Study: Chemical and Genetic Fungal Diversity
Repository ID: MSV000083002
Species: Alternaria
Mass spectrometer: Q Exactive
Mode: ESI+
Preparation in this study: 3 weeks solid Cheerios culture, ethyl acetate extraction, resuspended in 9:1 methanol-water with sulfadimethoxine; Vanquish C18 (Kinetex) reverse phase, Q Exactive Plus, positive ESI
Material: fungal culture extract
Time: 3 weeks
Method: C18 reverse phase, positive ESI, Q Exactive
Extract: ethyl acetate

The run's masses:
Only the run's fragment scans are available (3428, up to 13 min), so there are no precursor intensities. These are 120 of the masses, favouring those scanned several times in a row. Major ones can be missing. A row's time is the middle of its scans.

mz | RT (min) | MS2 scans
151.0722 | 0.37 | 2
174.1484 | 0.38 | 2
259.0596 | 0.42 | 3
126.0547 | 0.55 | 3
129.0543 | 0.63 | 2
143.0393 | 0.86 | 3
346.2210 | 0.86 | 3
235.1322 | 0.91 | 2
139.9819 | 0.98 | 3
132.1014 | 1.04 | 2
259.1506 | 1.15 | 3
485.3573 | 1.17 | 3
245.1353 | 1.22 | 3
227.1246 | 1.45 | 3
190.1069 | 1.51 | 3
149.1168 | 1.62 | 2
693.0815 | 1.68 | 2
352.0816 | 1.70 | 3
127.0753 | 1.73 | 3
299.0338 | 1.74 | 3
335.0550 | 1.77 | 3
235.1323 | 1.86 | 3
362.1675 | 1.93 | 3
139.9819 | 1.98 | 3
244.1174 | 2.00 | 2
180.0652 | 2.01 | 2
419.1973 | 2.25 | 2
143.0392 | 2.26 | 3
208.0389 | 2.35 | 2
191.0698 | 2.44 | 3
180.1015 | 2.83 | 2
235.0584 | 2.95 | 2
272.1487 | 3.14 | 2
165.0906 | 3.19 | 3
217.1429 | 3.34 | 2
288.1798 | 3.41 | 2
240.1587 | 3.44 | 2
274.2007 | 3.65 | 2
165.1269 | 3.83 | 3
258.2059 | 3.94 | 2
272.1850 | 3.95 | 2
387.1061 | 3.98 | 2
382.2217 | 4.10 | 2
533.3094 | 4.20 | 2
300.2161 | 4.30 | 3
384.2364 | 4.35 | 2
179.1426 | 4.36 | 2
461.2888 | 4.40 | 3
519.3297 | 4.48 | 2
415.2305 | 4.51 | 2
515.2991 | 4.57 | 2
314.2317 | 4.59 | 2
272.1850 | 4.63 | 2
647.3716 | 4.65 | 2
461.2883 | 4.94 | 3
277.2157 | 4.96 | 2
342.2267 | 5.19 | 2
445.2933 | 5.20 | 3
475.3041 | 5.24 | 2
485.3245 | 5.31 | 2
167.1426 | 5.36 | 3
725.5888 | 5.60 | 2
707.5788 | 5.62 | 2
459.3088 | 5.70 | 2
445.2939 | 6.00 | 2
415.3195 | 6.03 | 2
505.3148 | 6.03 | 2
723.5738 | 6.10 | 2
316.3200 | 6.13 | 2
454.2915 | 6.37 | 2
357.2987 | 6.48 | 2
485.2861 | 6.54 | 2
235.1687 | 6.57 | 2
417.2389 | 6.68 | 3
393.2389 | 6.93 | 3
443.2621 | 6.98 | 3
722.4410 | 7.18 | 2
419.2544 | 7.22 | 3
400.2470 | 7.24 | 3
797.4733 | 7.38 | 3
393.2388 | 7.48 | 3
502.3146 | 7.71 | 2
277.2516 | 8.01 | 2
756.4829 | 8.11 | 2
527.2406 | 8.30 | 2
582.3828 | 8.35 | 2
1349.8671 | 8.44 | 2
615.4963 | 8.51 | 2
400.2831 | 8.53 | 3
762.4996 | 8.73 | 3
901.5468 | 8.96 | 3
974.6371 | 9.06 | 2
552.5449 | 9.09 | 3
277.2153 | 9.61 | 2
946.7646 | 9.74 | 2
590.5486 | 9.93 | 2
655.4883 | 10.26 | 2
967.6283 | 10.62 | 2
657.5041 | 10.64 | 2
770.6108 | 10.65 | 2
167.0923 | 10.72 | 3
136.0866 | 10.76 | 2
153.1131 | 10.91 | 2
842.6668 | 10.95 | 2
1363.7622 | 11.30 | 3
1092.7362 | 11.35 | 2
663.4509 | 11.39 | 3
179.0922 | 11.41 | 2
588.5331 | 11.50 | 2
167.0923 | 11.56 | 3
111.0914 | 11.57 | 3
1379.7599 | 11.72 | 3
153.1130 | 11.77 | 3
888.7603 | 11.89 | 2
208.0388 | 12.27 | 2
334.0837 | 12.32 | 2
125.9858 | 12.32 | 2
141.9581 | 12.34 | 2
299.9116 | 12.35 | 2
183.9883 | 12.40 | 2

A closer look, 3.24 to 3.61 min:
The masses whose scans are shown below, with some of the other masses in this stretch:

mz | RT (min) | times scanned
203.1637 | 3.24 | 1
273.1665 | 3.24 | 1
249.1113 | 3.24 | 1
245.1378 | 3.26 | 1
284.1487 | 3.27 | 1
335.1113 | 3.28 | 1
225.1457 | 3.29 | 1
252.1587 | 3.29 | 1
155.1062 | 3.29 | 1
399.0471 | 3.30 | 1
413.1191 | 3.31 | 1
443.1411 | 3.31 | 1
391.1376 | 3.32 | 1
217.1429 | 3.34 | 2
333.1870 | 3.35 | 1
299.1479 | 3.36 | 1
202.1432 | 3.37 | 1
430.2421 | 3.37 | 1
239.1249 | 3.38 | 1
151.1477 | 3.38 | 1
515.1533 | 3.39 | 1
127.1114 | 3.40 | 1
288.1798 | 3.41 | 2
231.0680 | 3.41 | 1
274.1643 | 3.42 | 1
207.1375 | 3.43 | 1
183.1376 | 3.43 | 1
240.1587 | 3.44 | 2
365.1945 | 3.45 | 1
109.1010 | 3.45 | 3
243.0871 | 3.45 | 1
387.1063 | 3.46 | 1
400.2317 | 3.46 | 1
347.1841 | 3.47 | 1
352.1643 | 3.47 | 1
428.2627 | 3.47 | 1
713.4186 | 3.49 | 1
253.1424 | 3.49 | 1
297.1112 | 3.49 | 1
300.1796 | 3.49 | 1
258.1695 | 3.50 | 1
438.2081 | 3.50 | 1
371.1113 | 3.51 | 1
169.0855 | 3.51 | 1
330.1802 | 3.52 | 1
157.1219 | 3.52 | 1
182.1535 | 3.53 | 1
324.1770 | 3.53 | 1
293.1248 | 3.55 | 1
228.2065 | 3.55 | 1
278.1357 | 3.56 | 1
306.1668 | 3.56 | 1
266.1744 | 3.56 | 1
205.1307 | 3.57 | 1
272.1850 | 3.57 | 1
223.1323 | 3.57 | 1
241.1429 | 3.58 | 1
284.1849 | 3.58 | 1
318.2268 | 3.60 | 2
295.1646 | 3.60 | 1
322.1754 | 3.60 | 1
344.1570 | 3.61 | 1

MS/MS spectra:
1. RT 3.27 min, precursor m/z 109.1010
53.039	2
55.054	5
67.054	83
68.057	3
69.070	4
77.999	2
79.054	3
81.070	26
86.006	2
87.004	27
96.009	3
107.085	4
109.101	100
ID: The ion is C8H13+. Estimated probability 1.00.
Peak formulas, by exact mass: m/z 109.101 C8H13+ (precursor); m/z 81.070 C6H9+ loss of C2H4; m/z 69.070 C5H9+ loss of C3H4; m/z 67.054 C5H7+ loss of C3H6; m/z 55.054 C4H7+ loss of C4H6

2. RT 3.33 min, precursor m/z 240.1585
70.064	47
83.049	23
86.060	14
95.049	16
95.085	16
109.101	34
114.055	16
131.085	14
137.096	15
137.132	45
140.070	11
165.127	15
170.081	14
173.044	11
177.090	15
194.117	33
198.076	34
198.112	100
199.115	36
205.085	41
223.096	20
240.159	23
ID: Ion C13H22NO3+, likely [M+H]+ of C13H21NO3; structure open. Estimated probability 0.81. Likely class: Carboxylic acids and derivatives.
Peak formulas, by exact mass: m/z 240.159 C13H22NO3+ (precursor); m/z 198.112 C10H16NO3+ loss of C3H6; m/z 194.117 C11H16NO2+ loss of C2H6O; m/z 177.090 C11H13O2+; m/z 170.081 C8H12NO3+ loss of C5H10; m/z 165.127 C11H17O+ loss of C2H5NO2; m/z 140.070 C7H10NO2+; m/z 137.132 C10H17+; m/z 137.096 C9H13O+; m/z 131.085 C10H11+; m/z 114.055 C5H8NO2+; m/z 109.101 C8H13+; m/z 95.085 C7H11+; m/z 95.049 C6H7O+; m/z 86.060 C4H8NO+; m/z 83.049 C5H7O+; m/z 70.064 C4H8N+

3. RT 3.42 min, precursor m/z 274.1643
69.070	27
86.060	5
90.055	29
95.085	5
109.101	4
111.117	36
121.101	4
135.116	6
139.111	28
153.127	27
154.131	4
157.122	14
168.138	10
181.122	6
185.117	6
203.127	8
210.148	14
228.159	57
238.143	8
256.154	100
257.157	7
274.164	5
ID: Ion C13H24NO5+, likely [M+H]+ of C13H23NO5; structure open. Estimated probability 0.94.
Peak formulas, by exact mass: m/z 274.164 C13H24NO5+ (precursor); m/z 256.154 C13H22NO4+ loss of H2O; m/z 238.143 C13H20NO3+ loss of 2 H2O; m/z 228.159 C12H22NO3+ loss of CH2O2; m/z 210.148 C12H20NO2+ loss of CH2O2 + H2O; m/z 203.127 C10H19O4+ loss of C3H5NO; m/z 185.117 C10H17O3+ loss of C3H7NO2; m/z 181.122 C11H17O2+ loss of C2H7NO3; m/z 168.138 C10H18NO+; m/z 157.122 C9H17O2+; m/z 153.127 C10H17O+; m/z 139.111 C9H15O+; m/z 135.116 C10H15+; m/z 111.117 C8H15+; m/z 109.101 C8H13+; m/z 95.085 C7H11+; m/z 90.055 C3H8NO2+; m/z 86.060 C4H8NO+; m/z 69.070 C5H9+
Chance of each structure for C13H23NO5 [M+H]+: 10-(1-carboxyethylamino)-10-oxodecanoic acid, CC(NC(=O)CCCCCCCCC(=O)O)C(=O)O (in silico): 21%; other: 79%

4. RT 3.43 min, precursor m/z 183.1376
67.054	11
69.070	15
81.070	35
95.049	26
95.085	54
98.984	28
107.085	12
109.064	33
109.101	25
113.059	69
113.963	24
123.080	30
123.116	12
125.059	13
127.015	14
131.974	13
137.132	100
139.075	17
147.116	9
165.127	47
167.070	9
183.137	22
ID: The ion is C11H19O2+. Estimated probability 1.00.
Peak formulas, by exact mass: m/z 183.137 C11H19O2+ (precursor); m/z 165.127 C11H17O+ loss of H2O; m/z 147.116 C11H15+ loss of 2 H2O; m/z 139.075 C8H11O2+ loss of C3H8; m/z 137.132 C10H17+ loss of CH2O2; m/z 125.059 C7H9O2+ loss of C4H10; m/z 123.080 C8H11O+ loss of C3H8O; m/z 113.059 C6H9O2+ loss of C5H10; m/z 109.101 C8H13+ loss of C3H6O2; m/z 109.064 C7H9O+ loss of C4H10O; m/z 107.085 C8H11+ loss of C3H8O2; m/z 95.085 C7H11+ loss of C4H8O2; m/z 95.049 C6H7O+ loss of C5H12O; m/z 81.070 C6H9+; m/z 69.070 C5H9+; m/z 67.054 C5H7+

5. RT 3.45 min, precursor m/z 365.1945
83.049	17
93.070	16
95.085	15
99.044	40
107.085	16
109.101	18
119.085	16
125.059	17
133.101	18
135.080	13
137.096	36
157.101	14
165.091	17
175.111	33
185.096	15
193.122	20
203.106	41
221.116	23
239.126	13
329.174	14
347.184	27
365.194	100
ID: The ion is C20H29O6+. Estimated probability 1.00.
Peak formulas, by exact mass: m/z 365.194 C20H29O6+ (precursor); m/z 347.184 C20H27O5+ loss of H2O; m/z 329.174 C20H25O4+ loss of 2 H2O; m/z 221.116 C13H17O3+; m/z 203.106 C13H15O2+; m/z 193.122 C12H17O2+; m/z 185.096 C13H13O+; m/z 175.111 C12H15O+; m/z 165.091 C10H13O2+; m/z 157.101 C12H13+; m/z 137.096 C9H13O+; m/z 135.080 C9H11O+; m/z 133.101 C10H13+; m/z 125.059 C7H9O2+; m/z 119.085 C9H11+; m/z 109.101 C8H13+; m/z 107.085 C8H11+; m/z 99.044 C5H7O2+; m/z 95.085 C7H11+; m/z 93.070 C7H9+; m/z 83.049 C5H7O+

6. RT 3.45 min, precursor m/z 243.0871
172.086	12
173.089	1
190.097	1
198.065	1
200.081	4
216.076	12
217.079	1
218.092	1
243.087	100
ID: lumichrome, C12H10N4O2, [M+H]+, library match (level 2). SMILES O=c1[nH]c(=O)c2nc3cc(C)c(C)cc3nc2[nH]1 Regioisomers cannot be ruled out by MS2. (Organoheterocyclic compounds / Pteridines and derivatives).
Peak formulas, by exact mass: m/z 243.087 C12H11N4O2+ (precursor); m/z 216.076 C11H10N3O2+ loss of HCN; m/z 200.081 C11H10N3O+ loss of HNCO; m/z 198.065 C11H8N3O+ loss of CH3NO; m/z 172.086 C10H10N3+ loss of C2HNO2

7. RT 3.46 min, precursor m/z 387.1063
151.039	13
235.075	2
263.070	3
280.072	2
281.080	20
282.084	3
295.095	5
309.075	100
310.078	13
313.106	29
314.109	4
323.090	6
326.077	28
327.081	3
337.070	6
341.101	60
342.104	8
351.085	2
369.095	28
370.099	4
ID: Ion C20H19O8+, likely [M+H]+ of C20H18O8; structure open. Estimated probability 0.98.
Peak formulas, by exact mass: m/z 369.095 C20H17O7+ loss of H2O; m/z 341.101 C19H17O6+ loss of CH2O2; m/z 337.070 C19H13O6+; m/z 326.077 C18H14O6+•; m/z 323.090 C19H15O5+ loss of CH2O2 + H2O; m/z 313.106 C18H17O5+ loss of C2H2O3; m/z 309.075 C18H13O5+ loss of C2H6O3; m/z 295.095 C18H15O4+ loss of C2H4O4; m/z 281.080 C17H13O4+; m/z 151.039 C8H7O3+

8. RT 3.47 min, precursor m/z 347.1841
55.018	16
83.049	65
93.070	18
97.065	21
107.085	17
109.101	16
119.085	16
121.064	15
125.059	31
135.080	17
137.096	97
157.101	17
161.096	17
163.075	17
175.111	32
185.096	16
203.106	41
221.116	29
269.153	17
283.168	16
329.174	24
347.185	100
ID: The ion is C20H27O5+. Estimated probability 1.00.
Peak formulas, by exact mass: m/z 347.185 C20H27O5+ (precursor); m/z 329.174 C20H25O4+ loss of H2O; m/z 283.168 C19H23O2+ loss of CH2O2 + H2O; m/z 269.153 C18H21O2+ loss of C2H6O3; m/z 221.116 C13H17O3+; m/z 203.106 C13H15O2+; m/z 185.096 C13H13O+; m/z 175.111 C12H15O+; m/z 163.075 C10H11O2+; m/z 161.096 C11H13O+; m/z 157.101 C12H13+; m/z 137.096 C9H13O+; m/z 135.080 C9H11O+; m/z 125.059 C7H9O2+; m/z 121.064 C8H9O+; m/z 119.085 C9H11+; m/z 109.101 C8H13+; m/z 107.085 C8H11+; m/z 97.065 C6H9O+; m/z 93.070 C7H9+; m/z 83.049 C5H7O+; m/z 55.018 C3H3O+

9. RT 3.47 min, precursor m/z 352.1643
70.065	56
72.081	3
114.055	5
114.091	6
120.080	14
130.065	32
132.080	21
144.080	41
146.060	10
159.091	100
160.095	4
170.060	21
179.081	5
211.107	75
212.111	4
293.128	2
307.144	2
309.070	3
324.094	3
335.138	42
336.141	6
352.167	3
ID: Level 3: C20H21N3O3 | [M+H]+ | Trp-Phe or isomer | NC(Cc1c[nH]c2ccccc12)C(=O)NC(Cc1ccccc1)C(=O)O. Belongs to Carboxylic acids and derivatives.
Peak formulas, by exact mass: m/z 352.167 C20H22N3O3+ (precursor); m/z 335.138 C20H19N2O3+ loss of NH3; m/z 307.144 C19H19N2O2+ loss of CH3NO; m/z 293.128 C18H17N2O2+ loss of C2H5NO; m/z 170.060 C11H8NO+; m/z 159.091 C10H11N2+; m/z 146.060 C9H8NO+; m/z 144.080 C10H10N+; m/z 132.080 C9H10N+; m/z 130.065 C9H8N+; m/z 120.080 C8H10N+

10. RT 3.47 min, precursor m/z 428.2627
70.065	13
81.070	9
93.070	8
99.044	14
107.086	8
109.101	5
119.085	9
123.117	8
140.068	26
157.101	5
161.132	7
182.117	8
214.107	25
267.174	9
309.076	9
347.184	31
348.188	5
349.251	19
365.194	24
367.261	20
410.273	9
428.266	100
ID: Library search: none. No confident formula. Small ions: 161.132 C12H17+, 119.085 C9H11+, 109.101 C8H13+, 107.086 C8H11+, 99.044 C5H7O2+, 93.070 C7H9+, 81.070 C6H9+, 70.065 C4H8N+. Possible markers: 70.065 (proline immonium).

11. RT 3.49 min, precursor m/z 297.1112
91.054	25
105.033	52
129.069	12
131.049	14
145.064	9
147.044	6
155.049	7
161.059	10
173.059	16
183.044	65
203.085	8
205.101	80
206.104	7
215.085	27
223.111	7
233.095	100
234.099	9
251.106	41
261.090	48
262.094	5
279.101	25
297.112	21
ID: The ion is C18H17O4+. Estimated probability 1.00.
Peak formulas, by exact mass: m/z 297.112 C18H17O4+ (precursor); m/z 279.101 C18H15O3+ loss of H2O; m/z 261.090 C18H13O2+ loss of 2 H2O; m/z 251.106 C17H15O2+ loss of CH2O2; m/z 233.095 C17H13O+ loss of CH2O2 + H2O; m/z 223.111 C16H15O+ loss of C2H2O3; m/z 215.085 C17H11+; m/z 205.101 C16H13+ loss of C2H4O4; m/z 203.085 C16H11+ loss of C2H6O4; m/z 183.044 C12H7O2+; m/z 173.059 C11H9O2+; m/z 161.059 C10H9O2+; m/z 155.049 C11H7O+; m/z 147.044 C9H7O2+; m/z 145.064 C10H9O+; m/z 131.049 C9H7O+; m/z 129.069 C10H9+; m/z 105.033 C7H5O+; m/z 91.054 C7H7+

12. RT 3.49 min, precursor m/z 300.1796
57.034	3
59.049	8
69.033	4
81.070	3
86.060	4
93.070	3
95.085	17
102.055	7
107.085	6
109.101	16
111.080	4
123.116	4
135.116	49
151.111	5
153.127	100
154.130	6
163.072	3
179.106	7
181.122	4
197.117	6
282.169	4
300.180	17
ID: The ion is C15H26NO5+. Estimated probability 1.00.
Peak formulas, by exact mass: m/z 300.180 C15H26NO5+ (precursor); m/z 197.117 C11H17O3+; m/z 179.106 C11H15O2+; m/z 153.127 C10H17O+; m/z 151.111 C10H15O+; m/z 135.116 C10H15+; m/z 109.101 C8H13+; m/z 107.085 C8H11+; m/z 102.055 C4H8NO2+; m/z 95.085 C7H11+; m/z 69.033 C4H5O+; m/z 59.049 C3H7O+

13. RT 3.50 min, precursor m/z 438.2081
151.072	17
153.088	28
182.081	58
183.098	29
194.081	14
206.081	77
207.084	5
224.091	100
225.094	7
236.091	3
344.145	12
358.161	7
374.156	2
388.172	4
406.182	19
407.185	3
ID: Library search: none. Candidate ion formulas, none certain: C20H33NNaO8+ 0.19. Neutral losses: CH4O to 406.182.

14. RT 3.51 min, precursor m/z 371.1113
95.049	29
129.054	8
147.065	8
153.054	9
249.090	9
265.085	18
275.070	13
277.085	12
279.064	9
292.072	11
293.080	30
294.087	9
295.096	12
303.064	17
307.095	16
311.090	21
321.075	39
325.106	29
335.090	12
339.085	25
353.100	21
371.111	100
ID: The ion is C20H19O7+. Estimated probability 1.00.
Peak formulas, by exact mass: m/z 371.111 C20H19O7+ (precursor); m/z 353.100 C20H17O6+ loss of H2O; m/z 339.085 C19H15O6+ loss of CH4O; m/z 335.090 C20H15O5+ loss of 2 H2O; m/z 325.106 C19H17O5+ loss of CH2O2; m/z 321.075 C19H13O5+; m/z 311.090 C18H15O5+ loss of C2H4O2; m/z 307.095 C19H15O4+ loss of CH2O2 + H2O; m/z 303.064 C19H11O4+; m/z 295.096 C18H15O4+ loss of C2H4O3; m/z 293.080 C18H13O4+ loss of C2H6O3; m/z 292.072 C18H12O4+•; m/z 279.064 C17H11O4+ loss of C3H8O3; m/z 277.085 C18H13O3+ loss of C2H6O4; m/z 275.070 C18H11O3+; m/z 265.085 C17H13O3+; m/z 249.090 C17H13O2+; m/z 153.054 C8H9O3+; m/z 147.065 C6H11O4+; m/z 129.054 C6H9O3+; m/z 95.049 C6H7O+

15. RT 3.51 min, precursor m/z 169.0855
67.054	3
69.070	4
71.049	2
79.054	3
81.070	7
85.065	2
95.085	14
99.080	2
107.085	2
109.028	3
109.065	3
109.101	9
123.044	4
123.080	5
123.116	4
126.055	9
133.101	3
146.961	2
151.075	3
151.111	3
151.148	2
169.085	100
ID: The ion is C9H13O3+. Estimated probability 1.00.
Peak formulas, by exact mass: m/z 169.085 C9H13O3+ (precursor); m/z 151.075 C9H11O2+ loss of H2O; m/z 123.080 C8H11O+ loss of CH2O2; m/z 123.044 C7H7O2+ loss of C2H6O; m/z 109.065 C7H9O+ loss of C2H4O2; m/z 109.028 C6H5O2+ loss of C3H8O; m/z 107.085 C8H11+ loss of CH2O3; m/z 99.080 C6H11O+ loss of C3H2O2; m/z 95.085 C7H11+ loss of C2H2O3; m/z 85.065 C5H9O+ loss of C4H4O2; m/z 81.070 C6H9+ loss of C3H4O3; m/z 79.054 C6H7+ loss of C3H6O3; m/z 71.049 C4H7O+ loss of C5H6O2; m/z 69.070 C5H9+; m/z 67.054 C5H7+

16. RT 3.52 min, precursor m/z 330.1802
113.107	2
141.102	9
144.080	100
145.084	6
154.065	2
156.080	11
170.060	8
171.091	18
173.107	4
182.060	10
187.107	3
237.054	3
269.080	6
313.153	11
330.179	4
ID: Ion C18H24N3O3+, likely [M+H]+ of C18H23N3O3; structure open. Estimated probability 1.00. Likely class: Carboxylic acids and derivatives.
Peak formulas, by exact mass: m/z 330.179 C18H24N3O3+ (precursor); m/z 313.153 C18H21N2O3+ loss of NH3; m/z 182.060 C12H8NO+; m/z 173.107 C11H13N2+; m/z 171.091 C11H11N2+; m/z 170.060 C11H8NO+; m/z 156.080 C11H10N+; m/z 144.080 C10H10N+; m/z 141.102 C7H13N2O+
Chance of each structure for C18H23N3O3 [M+H]+: CC(C)CC(NC(=O)C1Cc2c([nH]c3ccccc23)CN1)C(=O)O (in silico): 10%; CCC(C)C(NC(=O)C1Cc2c([nH]c3ccccc23)CN1)C(=O)O (in silico): 3%; other: 87%

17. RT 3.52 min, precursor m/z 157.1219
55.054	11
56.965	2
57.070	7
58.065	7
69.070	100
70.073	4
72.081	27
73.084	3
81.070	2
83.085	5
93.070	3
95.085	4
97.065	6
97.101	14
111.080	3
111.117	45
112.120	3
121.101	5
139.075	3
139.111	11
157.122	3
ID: Ion C9H17O2+, likely [M+H]+ of C9H16O2; structure open. Estimated probability 0.97. Likely class: Lactones.
Peak formulas, by exact mass: m/z 157.122 C9H17O2+ (precursor); m/z 139.111 C9H15O+ loss of H2O; m/z 111.117 C8H15+ loss of CH2O2; m/z 97.101 C7H13+ loss of C2H4O2; m/z 97.065 C6H9O+ loss of C3H8O; m/z 83.085 C6H11+ loss of C3H6O2; m/z 69.070 C5H9+ loss of C4H8O2; m/z 57.070 C4H9+; m/z 55.054 C4H7+
Chance of each structure for C9H16O2 [M+H]+: Delta-nonalactone, CCCCC1CCCC(=O)O1: 5%; 5-butan-2-yl-3-methyloxolan-2-one, CCC(C)C1CC(C)C(=O)O1: 4%; 3-methyl-6-propyloxan-2-one, CCCC1CCC(C)C(=O)O1: 4%; 7-ethyl-3-methyloxepan-2-one, CCC1CCCC(C)C(=O)O1: 4%; other: 83%

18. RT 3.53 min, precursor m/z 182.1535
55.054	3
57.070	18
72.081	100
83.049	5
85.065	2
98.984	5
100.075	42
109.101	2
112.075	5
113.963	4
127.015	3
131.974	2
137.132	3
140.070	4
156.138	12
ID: The ion is C11H20NO+. Estimated probability 0.98.
Peak formulas, by exact mass: m/z 156.138 C9H18NO+ loss of C2H2; m/z 112.075 C6H10NO+ loss of C5H10; m/z 100.075 C5H10NO+ loss of C6H10; m/z 83.049 C5H7O+ loss of C6H13N; m/z 72.081 C4H10N+; m/z 57.070 C4H9+

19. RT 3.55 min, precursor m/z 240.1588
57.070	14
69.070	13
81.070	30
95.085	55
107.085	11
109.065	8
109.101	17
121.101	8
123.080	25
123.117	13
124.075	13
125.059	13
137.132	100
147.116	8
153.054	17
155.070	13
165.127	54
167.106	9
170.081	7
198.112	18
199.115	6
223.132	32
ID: Ion formula probably C13H22NO3+. Estimated probability 0.78.
Peak formulas, by exact mass: m/z 223.132 C13H19O3+ loss of NH3; m/z 198.112 C10H16NO3+ loss of C3H6; m/z 170.081 C8H12NO3+ loss of C5H10; m/z 167.106 C10H15O2+ loss of C3H7NO; m/z 165.127 C11H17O+ loss of C2H5NO2; m/z 155.070 C8H11O3+ loss of C5H11N; m/z 153.054 C8H9O3+ loss of C5H13N; m/z 147.116 C11H15+ loss of C2H7NO3; m/z 137.132 C10H17+; m/z 125.059 C7H9O2+; m/z 124.075 C7H10NO+; m/z 123.080 C8H11O+; m/z 109.101 C8H13+; m/z 109.065 C7H9O+; m/z 107.085 C8H11+; m/z 95.085 C7H11+; m/z 81.070 C6H9+; m/z 69.070 C5H9+; m/z 57.070 C4H9+

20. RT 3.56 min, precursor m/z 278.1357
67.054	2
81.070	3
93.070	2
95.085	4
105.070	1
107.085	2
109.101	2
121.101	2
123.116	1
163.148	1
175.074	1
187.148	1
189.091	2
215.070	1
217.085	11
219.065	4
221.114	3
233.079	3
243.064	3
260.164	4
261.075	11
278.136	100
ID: Ion formula probably C13H21NNaO4+. Another ion of the same compound would help confirm this.

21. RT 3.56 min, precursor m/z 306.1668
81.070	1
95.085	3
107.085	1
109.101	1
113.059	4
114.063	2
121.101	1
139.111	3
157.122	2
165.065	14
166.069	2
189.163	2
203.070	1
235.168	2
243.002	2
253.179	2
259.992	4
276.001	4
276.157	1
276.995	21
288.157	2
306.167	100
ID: The ion is C15H25NNaO4+. Another ion of the same compound would help confirm this.

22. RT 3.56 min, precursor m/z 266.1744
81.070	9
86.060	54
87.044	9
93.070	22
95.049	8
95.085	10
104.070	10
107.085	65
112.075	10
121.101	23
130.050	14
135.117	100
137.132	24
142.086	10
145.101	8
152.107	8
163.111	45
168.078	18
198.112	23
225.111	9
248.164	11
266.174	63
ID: The ion is C15H24NO3+. Estimated probability 1.00.
Peak formulas, by exact mass: m/z 266.174 C15H24NO3+ (precursor); m/z 248.164 C15H22NO2+ loss of H2O; m/z 198.112 C10H16NO3+ loss of C5H8; m/z 168.078 C9H12O3+•; m/z 163.111 C11H15O+; m/z 152.107 C9H14NO+; m/z 145.101 C11H13+; m/z 142.086 C7H12NO2+; m/z 137.132 C10H17+; m/z 135.117 C10H15+; m/z 130.050 C5H8NO3+; m/z 112.075 C6H10NO+; m/z 107.085 C8H11+; m/z 104.070 C4H10NO2+; m/z 95.085 C7H11+; m/z 95.049 C6H7O+; m/z 93.070 C7H9+; m/z 87.044 C4H7O2+; m/z 86.060 C4H8NO+; m/z 81.070 C6H9+

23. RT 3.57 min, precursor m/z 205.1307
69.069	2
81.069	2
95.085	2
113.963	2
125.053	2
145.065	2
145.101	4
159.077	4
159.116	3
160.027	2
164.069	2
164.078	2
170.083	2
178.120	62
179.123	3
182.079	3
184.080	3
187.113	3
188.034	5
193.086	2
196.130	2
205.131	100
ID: Ion formula probably C10H18N2NaO+. This scan alone may not settle the call. Estimated probability 0.81.
Peak formulas, by exact mass: m/z 205.131 C10H18N2NaO+ (precursor); m/z 178.120 C9H17NNaO+ loss of HCN; m/z 159.077 C9H12NaO+ loss of CH6N2

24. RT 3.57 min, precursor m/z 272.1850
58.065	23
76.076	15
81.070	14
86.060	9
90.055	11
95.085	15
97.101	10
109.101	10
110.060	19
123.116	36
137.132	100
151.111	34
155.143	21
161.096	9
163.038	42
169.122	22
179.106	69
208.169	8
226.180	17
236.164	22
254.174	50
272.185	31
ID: The ion is C14H26NO4+. Estimated probability 0.98.
Peak formulas, by exact mass: m/z 272.185 C14H26NO4+ (precursor); m/z 254.174 C14H24NO3+ loss of H2O; m/z 236.164 C14H22NO2+ loss of 2 H2O; m/z 226.180 C13H24NO2+ loss of CH2O2; m/z 208.169 C13H22NO+ loss of CH2O2 + H2O; m/z 179.106 C11H15O2+; m/z 169.122 C10H17O2+; m/z 161.096 C11H13O+; m/z 155.143 C10H19O+; m/z 151.111 C10H15O+; m/z 137.132 C10H17+; m/z 110.060 C6H8NO+; m/z 109.101 C8H13+; m/z 97.101 C7H13+; m/z 95.085 C7H11+; m/z 90.055 C3H8NO2+; m/z 86.060 C4H8NO+; m/z 81.070 C6H9+; m/z 76.076 C3H10NO+; m/z 58.065 C3H8N+

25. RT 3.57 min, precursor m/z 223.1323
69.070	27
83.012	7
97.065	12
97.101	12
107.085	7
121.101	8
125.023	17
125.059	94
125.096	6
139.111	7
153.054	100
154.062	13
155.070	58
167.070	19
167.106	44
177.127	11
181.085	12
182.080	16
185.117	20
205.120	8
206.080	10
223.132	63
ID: The ion is C13H19O3+. Estimated probability 1.00. Likely class: Pyrans.
Peak formulas, by exact mass: m/z 223.132 C13H19O3+ (precursor); m/z 185.117 C10H17O3+ loss of C3H2; m/z 181.085 C10H13O3+ loss of C3H6; m/z 177.127 C12H17O+ loss of CH2O2; m/z 167.106 C10H15O2+ loss of C3H4O; m/z 167.070 C9H11O3+ loss of C4H8; m/z 155.070 C8H11O3+ loss of C5H8; m/z 154.062 C8H10O3+•; m/z 153.054 C8H9O3+ loss of C5H10; m/z 139.111 C9H15O+ loss of C4H4O2; m/z 125.096 C8H13O+ loss of C5H6O2; m/z 125.059 C7H9O2+ loss of C6H10O; m/z 125.023 C6H5O3+ loss of C7H14; m/z 107.085 C8H11+; m/z 97.101 C7H13+; m/z 97.065 C6H9O+; m/z 83.012 C4H3O2+; m/z 69.070 C5H9+

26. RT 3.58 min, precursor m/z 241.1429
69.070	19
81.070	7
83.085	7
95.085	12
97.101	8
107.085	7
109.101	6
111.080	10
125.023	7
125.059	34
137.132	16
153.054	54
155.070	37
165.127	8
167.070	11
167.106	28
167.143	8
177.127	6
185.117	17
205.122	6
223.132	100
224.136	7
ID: Ion C13H21O4+, likely [M+H]+ of C13H20O4; structure open. Estimated probability 1.00.
Peak formulas, by exact mass: m/z 223.132 C13H19O3+ loss of H2O; m/z 205.122 C13H17O2+ loss of 2 H2O; m/z 185.117 C10H17O3+ loss of C3H4O; m/z 177.127 C12H17O+ loss of CH2O2 + H2O; m/z 167.143 C11H19O+ loss of C2H2O3; m/z 167.106 C10H15O2+ loss of C3H6O2; m/z 167.070 C9H11O3+ loss of C4H10O; m/z 165.127 C11H17O+ loss of C2H4O3; m/z 155.070 C8H11O3+ loss of C5H10O; m/z 153.054 C8H9O3+ loss of C5H12O; m/z 137.132 C10H17+; m/z 125.059 C7H9O2+; m/z 125.023 C6H5O3+; m/z 111.080 C7H11O+; m/z 109.101 C8H13+; m/z 107.085 C8H11+; m/z 97.101 C7H13+; m/z 95.085 C7H11+; m/z 83.085 C6H11+; m/z 81.070 C6H9+; m/z 69.070 C5H9+

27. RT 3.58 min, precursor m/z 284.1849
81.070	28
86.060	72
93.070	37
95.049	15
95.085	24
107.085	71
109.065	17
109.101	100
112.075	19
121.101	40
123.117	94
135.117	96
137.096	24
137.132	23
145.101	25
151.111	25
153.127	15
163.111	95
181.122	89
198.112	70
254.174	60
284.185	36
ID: The ion is C15H26NO4+. Estimated probability 1.00.
Peak formulas, by exact mass: m/z 284.185 C15H26NO4+ (precursor); m/z 254.174 C14H24NO3+ loss of CH2O; m/z 198.112 C10H16NO3+ loss of C5H10O; m/z 181.122 C11H17O2+; m/z 163.111 C11H15O+; m/z 153.127 C10H17O+; m/z 151.111 C10H15O+; m/z 145.101 C11H13+; m/z 137.132 C10H17+; m/z 137.096 C9H13O+; m/z 135.117 C10H15+; m/z 112.075 C6H10NO+; m/z 109.101 C8H13+; m/z 109.065 C7H9O+; m/z 107.085 C8H11+; m/z 95.085 C7H11+; m/z 95.049 C6H7O+; m/z 93.070 C7H9+; m/z 86.060 C4H8NO+; m/z 81.070 C6H9+

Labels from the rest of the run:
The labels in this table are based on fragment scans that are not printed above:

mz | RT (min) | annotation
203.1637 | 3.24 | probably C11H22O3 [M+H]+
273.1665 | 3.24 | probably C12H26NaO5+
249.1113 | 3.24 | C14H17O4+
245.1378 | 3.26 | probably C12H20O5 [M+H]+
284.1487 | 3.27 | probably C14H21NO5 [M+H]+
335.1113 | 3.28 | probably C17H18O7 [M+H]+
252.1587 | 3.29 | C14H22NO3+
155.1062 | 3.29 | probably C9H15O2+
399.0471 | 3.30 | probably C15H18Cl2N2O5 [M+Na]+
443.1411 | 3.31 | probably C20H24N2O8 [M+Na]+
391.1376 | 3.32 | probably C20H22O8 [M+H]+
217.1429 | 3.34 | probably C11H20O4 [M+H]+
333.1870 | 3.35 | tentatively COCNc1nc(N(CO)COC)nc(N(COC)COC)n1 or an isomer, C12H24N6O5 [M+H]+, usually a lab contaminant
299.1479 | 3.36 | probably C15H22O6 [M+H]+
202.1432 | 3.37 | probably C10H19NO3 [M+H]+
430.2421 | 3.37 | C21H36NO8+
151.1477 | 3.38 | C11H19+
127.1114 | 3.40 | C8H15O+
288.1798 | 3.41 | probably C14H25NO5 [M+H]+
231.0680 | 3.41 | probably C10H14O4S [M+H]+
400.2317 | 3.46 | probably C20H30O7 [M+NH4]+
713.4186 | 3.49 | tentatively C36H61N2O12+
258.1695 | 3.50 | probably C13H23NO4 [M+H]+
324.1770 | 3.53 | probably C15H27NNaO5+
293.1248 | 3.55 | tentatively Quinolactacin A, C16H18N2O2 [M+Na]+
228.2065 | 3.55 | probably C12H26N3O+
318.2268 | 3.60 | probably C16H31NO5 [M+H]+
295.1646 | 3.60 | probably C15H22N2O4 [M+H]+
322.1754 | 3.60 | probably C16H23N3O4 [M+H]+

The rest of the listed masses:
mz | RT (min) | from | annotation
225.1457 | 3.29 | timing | probably [M+Na]+ of the molecule that gives 203.1637 (C11H22O3)
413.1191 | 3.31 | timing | probably [M+Na]+ of the molecule that gives 391.1376 (C20H22O8)
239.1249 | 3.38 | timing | probably [M+Na]+ of the molecule that gives 217.1429 (C11H20O4)
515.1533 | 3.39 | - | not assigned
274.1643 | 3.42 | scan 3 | probably C13H23NO5 [M+H]+
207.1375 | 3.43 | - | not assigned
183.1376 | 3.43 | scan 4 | C11H19O2+
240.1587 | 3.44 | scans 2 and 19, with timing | probably [M+H-H2O]+ of the molecule that gives 258.1695 (C13H23NO4)
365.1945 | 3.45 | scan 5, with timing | probably [M+H-H2O]+ of the molecule that gives 400.2317 (C20H30O7)
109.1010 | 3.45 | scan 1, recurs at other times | C8H13+ (perhaps background, or a peak's tail)
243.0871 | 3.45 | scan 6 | putatively lumichrome, C12H10N4O2 [M+H]+
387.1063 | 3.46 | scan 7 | probably C20H18O8 [M+H]+
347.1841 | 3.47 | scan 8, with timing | probably [M+H-2H2O]+ of the molecule that gives 400.2317 (C20H30O7)
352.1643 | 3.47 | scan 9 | tentatively Trp-Phe or an isomer, C20H21N3O3 [M+H]+
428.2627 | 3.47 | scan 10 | not assigned
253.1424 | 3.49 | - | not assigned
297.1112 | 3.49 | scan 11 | C18H17O4+
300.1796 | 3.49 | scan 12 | C15H26NO5+
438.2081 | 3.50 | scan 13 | not assigned
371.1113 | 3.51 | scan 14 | C20H19O7+
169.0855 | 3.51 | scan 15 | C9H13O3+
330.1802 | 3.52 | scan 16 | probably C18H23N3O3 [M+H]+
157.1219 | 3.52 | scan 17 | probably C9H16O2 [M+H]+
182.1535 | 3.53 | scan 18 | C11H20NO+
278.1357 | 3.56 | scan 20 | tentatively C13H21NNaO4+
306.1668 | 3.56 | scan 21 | probably C15H25NNaO4+
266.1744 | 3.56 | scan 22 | C15H24NO3+
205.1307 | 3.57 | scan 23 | tentatively C10H18N2NaO+
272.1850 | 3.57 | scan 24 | C14H26NO4+
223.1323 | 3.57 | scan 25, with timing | probably [M+H-H2O]+ of the molecule that gives 241.1429 (C13H20O4)
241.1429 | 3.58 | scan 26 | probably C13H20O4 [M+H]+
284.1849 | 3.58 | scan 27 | C15H26NO4+
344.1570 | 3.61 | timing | probably [M+Na]+ of the molecule that gives 322.1754 (C16H23N3O4)

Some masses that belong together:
- At 3.24 min, 2 masses probably come from one molecule, C11H22O3: 203.1637 [M+H]+ and 225.1457 [M+Na]+.
- At 3.32 min, 2 masses probably come from one molecule, C20H22O8: 391.1376 [M+H]+ and 413.1191 [M+Na]+.
- At 3.34 min, 2 masses probably come from one molecule, C11H20O4: 217.1429 [M+H]+ and 239.1249 [M+Na]+.
- At 3.46 min, 3 masses probably come from one molecule, C20H30O7: 400.2317 [M+NH4]+, 365.1945 [M+H-H2O]+ and 347.1841 [M+H-2H2O]+.
- At 3.50 min, 2 masses probably come from one molecule, C13H23NO4: 258.1695 [M+H]+ and 240.1587 [M+H-H2O]+.
- At 3.58 min, 2 masses probably come from one molecule, C13H20O4: 241.1429 [M+H]+ and 223.1323 [M+H-H2O]+.
- At 3.60 min, 2 masses probably come from one molecule, C16H23N3O4: 322.1754 [M+H]+ and 344.1570 [M+Na]+.